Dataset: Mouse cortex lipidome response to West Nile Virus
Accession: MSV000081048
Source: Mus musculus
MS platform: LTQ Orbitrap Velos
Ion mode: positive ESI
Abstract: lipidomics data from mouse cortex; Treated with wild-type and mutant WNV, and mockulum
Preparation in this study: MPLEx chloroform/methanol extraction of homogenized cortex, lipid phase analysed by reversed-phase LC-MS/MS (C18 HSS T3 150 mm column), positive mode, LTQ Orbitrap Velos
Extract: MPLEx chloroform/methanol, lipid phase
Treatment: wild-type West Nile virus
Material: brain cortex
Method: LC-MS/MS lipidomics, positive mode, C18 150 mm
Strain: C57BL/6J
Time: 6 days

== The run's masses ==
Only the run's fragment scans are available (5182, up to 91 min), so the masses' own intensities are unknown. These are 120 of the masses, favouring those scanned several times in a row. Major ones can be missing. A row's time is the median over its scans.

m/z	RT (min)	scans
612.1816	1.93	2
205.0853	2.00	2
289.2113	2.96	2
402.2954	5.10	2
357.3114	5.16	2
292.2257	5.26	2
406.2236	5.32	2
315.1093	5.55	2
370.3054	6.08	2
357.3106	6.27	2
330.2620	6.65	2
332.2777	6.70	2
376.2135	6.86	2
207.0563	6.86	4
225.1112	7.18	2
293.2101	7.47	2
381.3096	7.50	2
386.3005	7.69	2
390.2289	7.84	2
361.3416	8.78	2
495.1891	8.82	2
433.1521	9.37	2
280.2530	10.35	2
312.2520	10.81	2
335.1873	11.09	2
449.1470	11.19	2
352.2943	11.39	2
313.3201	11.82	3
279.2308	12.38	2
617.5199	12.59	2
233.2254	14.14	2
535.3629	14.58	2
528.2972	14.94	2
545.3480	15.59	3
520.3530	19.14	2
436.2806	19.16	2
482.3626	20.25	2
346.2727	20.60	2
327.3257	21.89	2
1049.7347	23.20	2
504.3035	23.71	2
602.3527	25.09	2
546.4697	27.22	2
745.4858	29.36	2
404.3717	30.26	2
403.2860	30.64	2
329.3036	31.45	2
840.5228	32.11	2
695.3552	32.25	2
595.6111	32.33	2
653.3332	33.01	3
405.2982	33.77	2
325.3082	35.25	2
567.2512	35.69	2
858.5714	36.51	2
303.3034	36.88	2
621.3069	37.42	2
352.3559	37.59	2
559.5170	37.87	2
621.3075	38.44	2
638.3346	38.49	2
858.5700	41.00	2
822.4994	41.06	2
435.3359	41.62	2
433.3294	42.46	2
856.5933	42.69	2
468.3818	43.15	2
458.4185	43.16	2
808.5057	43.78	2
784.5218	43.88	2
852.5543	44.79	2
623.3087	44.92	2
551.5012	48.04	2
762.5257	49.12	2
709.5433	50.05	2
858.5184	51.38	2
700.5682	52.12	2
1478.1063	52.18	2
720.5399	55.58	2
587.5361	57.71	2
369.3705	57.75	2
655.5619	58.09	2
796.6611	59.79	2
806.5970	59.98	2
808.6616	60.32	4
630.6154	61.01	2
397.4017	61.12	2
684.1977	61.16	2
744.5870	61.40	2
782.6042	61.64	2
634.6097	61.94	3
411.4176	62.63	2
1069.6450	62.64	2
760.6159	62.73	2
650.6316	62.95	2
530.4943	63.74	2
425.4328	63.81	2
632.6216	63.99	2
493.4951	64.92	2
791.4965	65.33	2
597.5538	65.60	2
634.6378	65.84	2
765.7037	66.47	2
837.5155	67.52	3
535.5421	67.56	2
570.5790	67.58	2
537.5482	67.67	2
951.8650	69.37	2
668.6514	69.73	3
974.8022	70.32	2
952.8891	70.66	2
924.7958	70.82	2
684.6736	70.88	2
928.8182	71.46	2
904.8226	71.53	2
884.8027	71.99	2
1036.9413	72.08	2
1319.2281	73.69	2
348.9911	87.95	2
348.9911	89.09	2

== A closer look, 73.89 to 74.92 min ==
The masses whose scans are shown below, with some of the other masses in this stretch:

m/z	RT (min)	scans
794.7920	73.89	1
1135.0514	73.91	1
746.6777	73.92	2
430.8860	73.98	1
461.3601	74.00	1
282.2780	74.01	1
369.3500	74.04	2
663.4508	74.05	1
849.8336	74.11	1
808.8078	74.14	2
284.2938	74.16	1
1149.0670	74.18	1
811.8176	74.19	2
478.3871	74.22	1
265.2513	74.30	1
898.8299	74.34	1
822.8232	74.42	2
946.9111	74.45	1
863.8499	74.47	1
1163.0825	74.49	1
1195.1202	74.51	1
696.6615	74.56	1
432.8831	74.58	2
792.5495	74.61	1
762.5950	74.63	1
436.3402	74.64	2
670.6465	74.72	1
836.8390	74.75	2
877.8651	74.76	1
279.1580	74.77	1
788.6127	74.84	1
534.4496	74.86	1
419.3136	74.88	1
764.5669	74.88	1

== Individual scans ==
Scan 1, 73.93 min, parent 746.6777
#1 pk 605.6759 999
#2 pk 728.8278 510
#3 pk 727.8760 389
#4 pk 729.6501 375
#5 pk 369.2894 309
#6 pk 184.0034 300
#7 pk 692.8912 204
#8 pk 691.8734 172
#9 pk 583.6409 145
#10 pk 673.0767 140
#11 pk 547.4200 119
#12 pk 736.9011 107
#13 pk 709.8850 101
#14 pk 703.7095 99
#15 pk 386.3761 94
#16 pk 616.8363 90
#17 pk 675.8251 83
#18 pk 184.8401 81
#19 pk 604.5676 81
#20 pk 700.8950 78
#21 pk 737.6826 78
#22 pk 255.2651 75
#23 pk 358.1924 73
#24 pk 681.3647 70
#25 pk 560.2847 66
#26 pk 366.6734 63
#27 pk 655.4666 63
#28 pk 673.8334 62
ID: Best ion formula, uncertain: C51H88NO2+.

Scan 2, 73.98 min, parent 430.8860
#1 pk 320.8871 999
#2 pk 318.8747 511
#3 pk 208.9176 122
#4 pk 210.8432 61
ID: Likely inorganic or metal-containing ion. This scan alone may not settle the call. Confidence 0.78.

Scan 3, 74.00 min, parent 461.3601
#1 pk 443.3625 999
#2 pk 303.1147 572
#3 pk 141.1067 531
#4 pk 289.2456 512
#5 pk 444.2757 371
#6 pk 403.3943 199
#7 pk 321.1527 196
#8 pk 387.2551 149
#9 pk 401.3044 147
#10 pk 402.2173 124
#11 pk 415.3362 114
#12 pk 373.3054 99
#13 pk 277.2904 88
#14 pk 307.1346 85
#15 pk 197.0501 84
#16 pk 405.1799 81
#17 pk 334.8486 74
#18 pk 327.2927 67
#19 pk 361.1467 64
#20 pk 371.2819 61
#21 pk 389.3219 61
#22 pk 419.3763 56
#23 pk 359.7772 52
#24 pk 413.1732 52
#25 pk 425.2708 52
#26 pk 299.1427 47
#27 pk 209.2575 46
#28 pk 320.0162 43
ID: Best ion formula, uncertain: C29H49O4+. This scan alone may not settle the call. Much of the strong signal is not assigned to this ion.

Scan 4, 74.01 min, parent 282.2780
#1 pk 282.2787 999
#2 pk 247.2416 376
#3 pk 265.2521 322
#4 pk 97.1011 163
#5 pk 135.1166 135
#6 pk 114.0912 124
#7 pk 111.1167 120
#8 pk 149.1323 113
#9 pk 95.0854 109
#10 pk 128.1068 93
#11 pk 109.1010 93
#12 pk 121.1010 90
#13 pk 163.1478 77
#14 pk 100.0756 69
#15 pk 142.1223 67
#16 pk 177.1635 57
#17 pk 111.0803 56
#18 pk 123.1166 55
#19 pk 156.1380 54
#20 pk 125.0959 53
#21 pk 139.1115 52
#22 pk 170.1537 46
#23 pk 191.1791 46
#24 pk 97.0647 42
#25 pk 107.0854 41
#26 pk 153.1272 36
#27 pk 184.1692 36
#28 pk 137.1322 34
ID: Tentatively the lipid FA 18:1 amide (C18H35NO, [M+H]+). Confidence 0.53.
Assigned peaks:
  282.2787 precursor
  265.2521 C18H33O+ (loss of NH3)
  247.2416 C18H31+ (loss of H2O + NH3)
  184.1692 C11H22NO+ (loss of C7H14)
  170.1537 C10H20NO+
  156.1380 C9H18NO+
  153.1272 C10H17O+
  149.1323 C11H17+
  142.1223 C8H16NO+
  139.1115 C9H15O+
  137.1322 C10H17+
  135.1166 C10H15+
  128.1068 C7H14NO+
  125.0959 C8H13O+
  123.1166 C9H15+
  121.1010 C9H13+
  114.0912 C6H12NO+
  111.1167 C8H15+
  111.0803 C7H11O+
  109.1010 C8H13+
  107.0854 C8H11+
  100.0756 C5H10NO+
  97.1011 C7H13+
  97.0647 C6H9O+
  95.0854 C7H11+

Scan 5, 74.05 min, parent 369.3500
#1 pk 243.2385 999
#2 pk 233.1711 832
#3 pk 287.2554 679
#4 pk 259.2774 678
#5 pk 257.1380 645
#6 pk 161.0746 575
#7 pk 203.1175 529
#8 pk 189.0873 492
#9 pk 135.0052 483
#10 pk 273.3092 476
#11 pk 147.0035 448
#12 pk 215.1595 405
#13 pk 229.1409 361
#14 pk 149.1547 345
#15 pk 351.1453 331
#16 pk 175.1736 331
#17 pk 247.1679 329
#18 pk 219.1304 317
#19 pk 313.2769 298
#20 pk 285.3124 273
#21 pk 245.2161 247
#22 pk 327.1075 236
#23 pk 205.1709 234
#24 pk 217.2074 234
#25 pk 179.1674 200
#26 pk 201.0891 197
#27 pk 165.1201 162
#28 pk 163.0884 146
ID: Composition C27H45+; not identified further. This scan alone may not settle the call. Much of the strong signal is not assigned to this ion.

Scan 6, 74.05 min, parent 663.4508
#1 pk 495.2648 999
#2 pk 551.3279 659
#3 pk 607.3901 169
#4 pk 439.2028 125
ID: Likely Tris(2,4-di-tert-butylphenyl)phosphate, CC(C)(C)c1ccc(OP(=O)(Oc2ccc(C(C)(C)C)cc2C(C)(C)C)Oc2ccc(C(C)(C)C)cc2C(C)(C)C)c(C(C)(C)C)c1 (C42H63O4P, [M+H]+). Confidence 0.80.
Assigned peaks:
  607.3901 C38H56O4P+ (loss of C4H8)
  551.3279 C34H48O4P+
  495.2648 C30H40O4P+
  439.2028 C26H32O4P+
Ranked candidates for C42H63O4P [M+H]+:
  Tris(2,4-di-tert-butylphenyl)phosphate, CC(C)(C)c1ccc(OP(=O)(Oc2ccc(C(C)(C)C)cc2C(C)(C)C)Oc2ccc(C(C)(C)C)cc2C(C)(C)C)c(C(C)(C)C)c1: 80%
  tris(3,5-ditert-butylphenyl) phosphate, CC(C)(C)c1cc(OP(=O)(Oc2cc(C(C)(C)C)cc(C(C)(C)C)c2)Oc2cc(C(C)(C)C)cc(C(C)(C)C)c2)cc(C(C)(C)C)c1: 4%
  not listed: 16%

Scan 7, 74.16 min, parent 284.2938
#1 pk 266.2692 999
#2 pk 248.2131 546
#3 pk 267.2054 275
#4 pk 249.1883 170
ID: Best ion formula, uncertain: C18H38NO+. This scan alone may not settle the call. Much of the strong signal is not assigned to this ion.

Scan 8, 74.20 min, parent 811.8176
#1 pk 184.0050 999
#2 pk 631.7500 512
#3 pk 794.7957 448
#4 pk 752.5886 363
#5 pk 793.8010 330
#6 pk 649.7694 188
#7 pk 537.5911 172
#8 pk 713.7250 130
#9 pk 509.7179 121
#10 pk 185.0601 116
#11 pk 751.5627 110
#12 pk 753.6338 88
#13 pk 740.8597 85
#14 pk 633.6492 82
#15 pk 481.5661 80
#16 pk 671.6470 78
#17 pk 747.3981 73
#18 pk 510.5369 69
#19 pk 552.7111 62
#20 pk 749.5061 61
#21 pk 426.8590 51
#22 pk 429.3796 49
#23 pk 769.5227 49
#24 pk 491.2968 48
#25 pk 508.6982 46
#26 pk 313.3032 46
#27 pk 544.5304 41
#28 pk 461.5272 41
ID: Neutral losses: NH3 to 794.7957, C6H10O5 to 649.7694.

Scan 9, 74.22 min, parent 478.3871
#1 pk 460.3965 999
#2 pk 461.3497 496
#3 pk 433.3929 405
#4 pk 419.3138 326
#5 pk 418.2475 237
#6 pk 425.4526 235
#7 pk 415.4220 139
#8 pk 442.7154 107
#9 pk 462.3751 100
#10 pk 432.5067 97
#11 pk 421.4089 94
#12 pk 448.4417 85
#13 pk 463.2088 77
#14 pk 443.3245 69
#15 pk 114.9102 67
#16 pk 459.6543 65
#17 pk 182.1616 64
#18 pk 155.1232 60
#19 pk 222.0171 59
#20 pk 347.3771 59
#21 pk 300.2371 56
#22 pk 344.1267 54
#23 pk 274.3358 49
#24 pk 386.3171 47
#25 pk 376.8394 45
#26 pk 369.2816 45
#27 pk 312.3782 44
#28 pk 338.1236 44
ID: Best ion formula, uncertain: C29H52NO4+.

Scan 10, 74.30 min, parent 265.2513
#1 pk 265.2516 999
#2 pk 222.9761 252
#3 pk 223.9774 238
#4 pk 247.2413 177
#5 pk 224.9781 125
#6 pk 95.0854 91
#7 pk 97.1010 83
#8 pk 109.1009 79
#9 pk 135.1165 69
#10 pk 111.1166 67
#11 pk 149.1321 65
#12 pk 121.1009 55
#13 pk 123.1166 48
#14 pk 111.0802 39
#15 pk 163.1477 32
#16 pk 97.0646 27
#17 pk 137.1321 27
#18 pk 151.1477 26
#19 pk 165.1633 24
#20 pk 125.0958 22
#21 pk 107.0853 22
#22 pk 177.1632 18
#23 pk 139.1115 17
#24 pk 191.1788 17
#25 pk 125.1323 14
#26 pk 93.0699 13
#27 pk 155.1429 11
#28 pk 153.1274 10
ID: Composition C18H33O+; not identified further. Confidence 1.00.
Assigned peaks:
  265.2516 precursor
  247.2413 C18H31+ (loss of H2O)
  191.1788 C14H23+ (loss of C4H10O)
  177.1632 C13H21+ (loss of C5H12O)
  165.1633 C12H21+
  163.1477 C12H19+
  155.1429 C10H19O+
  153.1274 C10H17O+
  151.1477 C11H19+
  149.1321 C11H17+
  139.1115 C9H15O+
  137.1321 C10H17+
  135.1165 C10H15+
  125.1323 C9H17+
  125.0958 C8H13O+
  123.1166 C9H15+
  121.1009 C9H13+
  111.1166 C8H15+
  111.0802 C7H11O+
  109.1009 C8H13+
  107.0853 C8H11+
  97.1010 C7H13+
  97.0646 C6H9O+
  95.0854 C7H11+
  93.0699 C7H9+

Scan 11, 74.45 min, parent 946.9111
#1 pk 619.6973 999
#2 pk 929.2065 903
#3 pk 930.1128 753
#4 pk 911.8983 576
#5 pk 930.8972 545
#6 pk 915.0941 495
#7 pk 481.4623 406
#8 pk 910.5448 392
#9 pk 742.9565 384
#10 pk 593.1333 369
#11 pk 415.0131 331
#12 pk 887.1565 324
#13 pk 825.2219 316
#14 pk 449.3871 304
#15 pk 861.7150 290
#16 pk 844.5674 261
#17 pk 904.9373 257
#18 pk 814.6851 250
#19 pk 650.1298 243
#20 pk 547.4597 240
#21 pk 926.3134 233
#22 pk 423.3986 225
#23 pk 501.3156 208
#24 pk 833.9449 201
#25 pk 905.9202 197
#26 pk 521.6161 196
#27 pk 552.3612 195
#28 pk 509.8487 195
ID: Best ion formula, uncertain: C61H120NO5+.

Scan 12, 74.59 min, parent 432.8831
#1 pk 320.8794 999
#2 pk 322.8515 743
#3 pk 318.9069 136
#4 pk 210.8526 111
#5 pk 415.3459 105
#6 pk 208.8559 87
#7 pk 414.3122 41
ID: Likely inorganic or metal-containing ion. This scan alone may not settle the call. Confidence 0.78.

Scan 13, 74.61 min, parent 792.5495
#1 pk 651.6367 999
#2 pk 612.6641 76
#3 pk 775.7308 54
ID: Best ion formula, uncertain: C45H79NO8P+. Much of the strong signal is not assigned to this ion.

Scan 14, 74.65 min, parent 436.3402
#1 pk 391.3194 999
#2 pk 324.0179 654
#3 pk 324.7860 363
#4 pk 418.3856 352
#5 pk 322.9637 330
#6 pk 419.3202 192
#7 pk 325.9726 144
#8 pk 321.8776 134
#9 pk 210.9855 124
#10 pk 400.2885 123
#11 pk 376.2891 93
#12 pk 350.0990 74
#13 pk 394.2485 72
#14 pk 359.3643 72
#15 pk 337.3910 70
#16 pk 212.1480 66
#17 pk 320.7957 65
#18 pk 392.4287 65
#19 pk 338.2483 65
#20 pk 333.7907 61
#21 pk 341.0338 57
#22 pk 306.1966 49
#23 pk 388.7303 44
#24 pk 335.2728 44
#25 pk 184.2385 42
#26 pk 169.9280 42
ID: Best ion formula, uncertain: C26H46NO4+. Much of the strong signal is not assigned to this ion.

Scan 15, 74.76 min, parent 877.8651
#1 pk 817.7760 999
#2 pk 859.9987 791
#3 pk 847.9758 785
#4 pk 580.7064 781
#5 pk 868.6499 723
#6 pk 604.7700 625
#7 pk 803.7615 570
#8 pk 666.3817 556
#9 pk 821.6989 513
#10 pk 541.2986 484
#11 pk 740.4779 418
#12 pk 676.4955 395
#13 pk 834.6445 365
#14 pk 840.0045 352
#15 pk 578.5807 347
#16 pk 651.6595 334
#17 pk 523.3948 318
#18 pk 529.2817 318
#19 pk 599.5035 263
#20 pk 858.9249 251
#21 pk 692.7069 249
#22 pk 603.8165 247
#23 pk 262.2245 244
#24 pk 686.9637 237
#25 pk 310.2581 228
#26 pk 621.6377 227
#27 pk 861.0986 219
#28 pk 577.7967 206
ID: Best ion formula, uncertain: C56H113N2O4+. This ion alone may not settle the call. Much of the strong signal is not assigned to this ion.

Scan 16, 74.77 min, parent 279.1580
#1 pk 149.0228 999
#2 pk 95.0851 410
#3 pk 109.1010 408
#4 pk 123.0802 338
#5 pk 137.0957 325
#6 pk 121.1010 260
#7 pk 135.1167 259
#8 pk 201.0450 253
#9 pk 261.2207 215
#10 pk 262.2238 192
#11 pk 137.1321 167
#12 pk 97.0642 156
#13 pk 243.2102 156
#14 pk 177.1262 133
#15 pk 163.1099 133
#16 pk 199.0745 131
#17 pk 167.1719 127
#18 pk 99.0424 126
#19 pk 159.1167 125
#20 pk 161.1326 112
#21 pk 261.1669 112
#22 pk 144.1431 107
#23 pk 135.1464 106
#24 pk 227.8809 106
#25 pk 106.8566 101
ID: C16H23O4+; most likely C16H22O4 as [M+H]+. No structure assigned. Confidence 0.81. Likely class: Benzene and substituted derivatives.
Assigned peaks:
  199.0745 C13H11O2+
  177.1262 C12H17O+
  161.1326 C12H17+
  159.1167 C12H15+
  149.0228 C8H5O3+
  137.1321 C10H17+
  137.0957 C9H13O+
  135.1167 C10H15+
  123.0802 C8H11O+
  121.1010 C9H13+
  109.1010 C8H13+
  97.0642 C6H9O+
  95.0851 C7H11+

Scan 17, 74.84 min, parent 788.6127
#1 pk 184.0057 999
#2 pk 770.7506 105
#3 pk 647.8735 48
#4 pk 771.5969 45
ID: Best ion formula, uncertain: C44H87NO8P+. This scan alone may not settle the call.

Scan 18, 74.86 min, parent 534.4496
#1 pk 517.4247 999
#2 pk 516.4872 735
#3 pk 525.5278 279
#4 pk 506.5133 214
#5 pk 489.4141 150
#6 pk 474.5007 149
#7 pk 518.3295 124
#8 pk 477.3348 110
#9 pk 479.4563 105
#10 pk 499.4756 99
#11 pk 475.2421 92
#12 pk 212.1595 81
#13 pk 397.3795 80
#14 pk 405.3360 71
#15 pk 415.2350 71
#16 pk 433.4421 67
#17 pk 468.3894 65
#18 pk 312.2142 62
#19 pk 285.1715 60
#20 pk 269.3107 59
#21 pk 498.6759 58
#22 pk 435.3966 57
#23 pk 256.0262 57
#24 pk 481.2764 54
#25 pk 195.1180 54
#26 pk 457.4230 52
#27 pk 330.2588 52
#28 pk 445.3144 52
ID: Best ion formula, uncertain: C33H60NO4+.

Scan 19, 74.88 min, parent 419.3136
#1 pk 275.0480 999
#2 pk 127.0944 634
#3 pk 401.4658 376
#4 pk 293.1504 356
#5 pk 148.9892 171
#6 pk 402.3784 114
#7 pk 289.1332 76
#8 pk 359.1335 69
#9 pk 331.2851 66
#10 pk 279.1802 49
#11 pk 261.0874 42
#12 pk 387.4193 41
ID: Composition C26H43O4+; not identified further. This scan alone may not settle the call. Much of the strong signal is not assigned to this ion.

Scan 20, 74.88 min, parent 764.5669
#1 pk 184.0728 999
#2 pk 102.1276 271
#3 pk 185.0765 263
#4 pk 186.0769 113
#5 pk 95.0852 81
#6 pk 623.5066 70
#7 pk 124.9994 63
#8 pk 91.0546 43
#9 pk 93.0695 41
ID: By mass alone: 102.1276 C6H16N+, 95.0852 C7H11+.

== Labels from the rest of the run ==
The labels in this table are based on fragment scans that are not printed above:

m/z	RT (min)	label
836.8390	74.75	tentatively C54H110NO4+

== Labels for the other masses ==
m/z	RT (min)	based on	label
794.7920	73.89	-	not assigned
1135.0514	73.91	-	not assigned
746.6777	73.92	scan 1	tentatively C51H88NO2+
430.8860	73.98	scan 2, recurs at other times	probably an inorganic or metal-containing ion (perhaps background, or a peak's tail)
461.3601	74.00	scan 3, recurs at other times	tentatively C29H49O4+ (the spectrum may be mixed) (perhaps background, or a peak's tail)
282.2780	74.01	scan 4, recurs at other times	tentatively FA 18:1 amide, C18H35NO [M+H]+, usually a lab contaminant (perhaps background, or a peak's tail)
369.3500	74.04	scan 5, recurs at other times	probably C27H45+ (the spectrum may be mixed) (perhaps background, or a peak's tail)
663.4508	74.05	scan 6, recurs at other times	likely Tris(2,4-di-tert-butylphenyl)phosphate, C42H63O4P [M+H]+, usually a lab contaminant (perhaps background, or a peak's tail)
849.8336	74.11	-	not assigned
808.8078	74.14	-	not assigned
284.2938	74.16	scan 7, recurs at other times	tentatively C18H38NO+ (the spectrum may be mixed) (perhaps background, or a peak's tail)
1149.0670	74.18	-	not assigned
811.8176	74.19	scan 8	not assigned
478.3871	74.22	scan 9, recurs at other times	tentatively C29H52NO4+ (perhaps background, or a peak's tail)
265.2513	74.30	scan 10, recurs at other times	C18H33O+ (perhaps background, or a peak's tail)
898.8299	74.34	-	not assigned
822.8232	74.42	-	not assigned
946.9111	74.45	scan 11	tentatively C61H120NO5+
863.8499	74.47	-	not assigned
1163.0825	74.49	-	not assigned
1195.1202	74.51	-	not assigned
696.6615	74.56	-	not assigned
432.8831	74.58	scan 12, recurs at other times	probably an inorganic or metal-containing ion (perhaps background, or a peak's tail)
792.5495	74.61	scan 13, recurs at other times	tentatively C45H79NO8P+ (the spectrum may be mixed) (perhaps background, or a peak's tail)
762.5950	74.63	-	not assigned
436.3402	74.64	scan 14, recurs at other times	tentatively C26H46NO4+ (the spectrum may be mixed) (perhaps background, or a peak's tail)
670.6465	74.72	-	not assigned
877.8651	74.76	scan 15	tentatively C56H113N2O4+ (the spectrum may be mixed)
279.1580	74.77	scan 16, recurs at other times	probably C16H22O4 [M+H]+ (perhaps background, or a peak's tail)
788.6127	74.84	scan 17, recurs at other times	tentatively C44H87NO8P+ (perhaps background, or a peak's tail)
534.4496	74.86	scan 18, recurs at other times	tentatively C33H60NO4+ (perhaps background, or a peak's tail)
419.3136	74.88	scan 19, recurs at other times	probably C26H43O4+ (the spectrum may be mixed) (perhaps background, or a peak's tail)
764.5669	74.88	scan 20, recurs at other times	not assigned (perhaps background, or a peak's tail)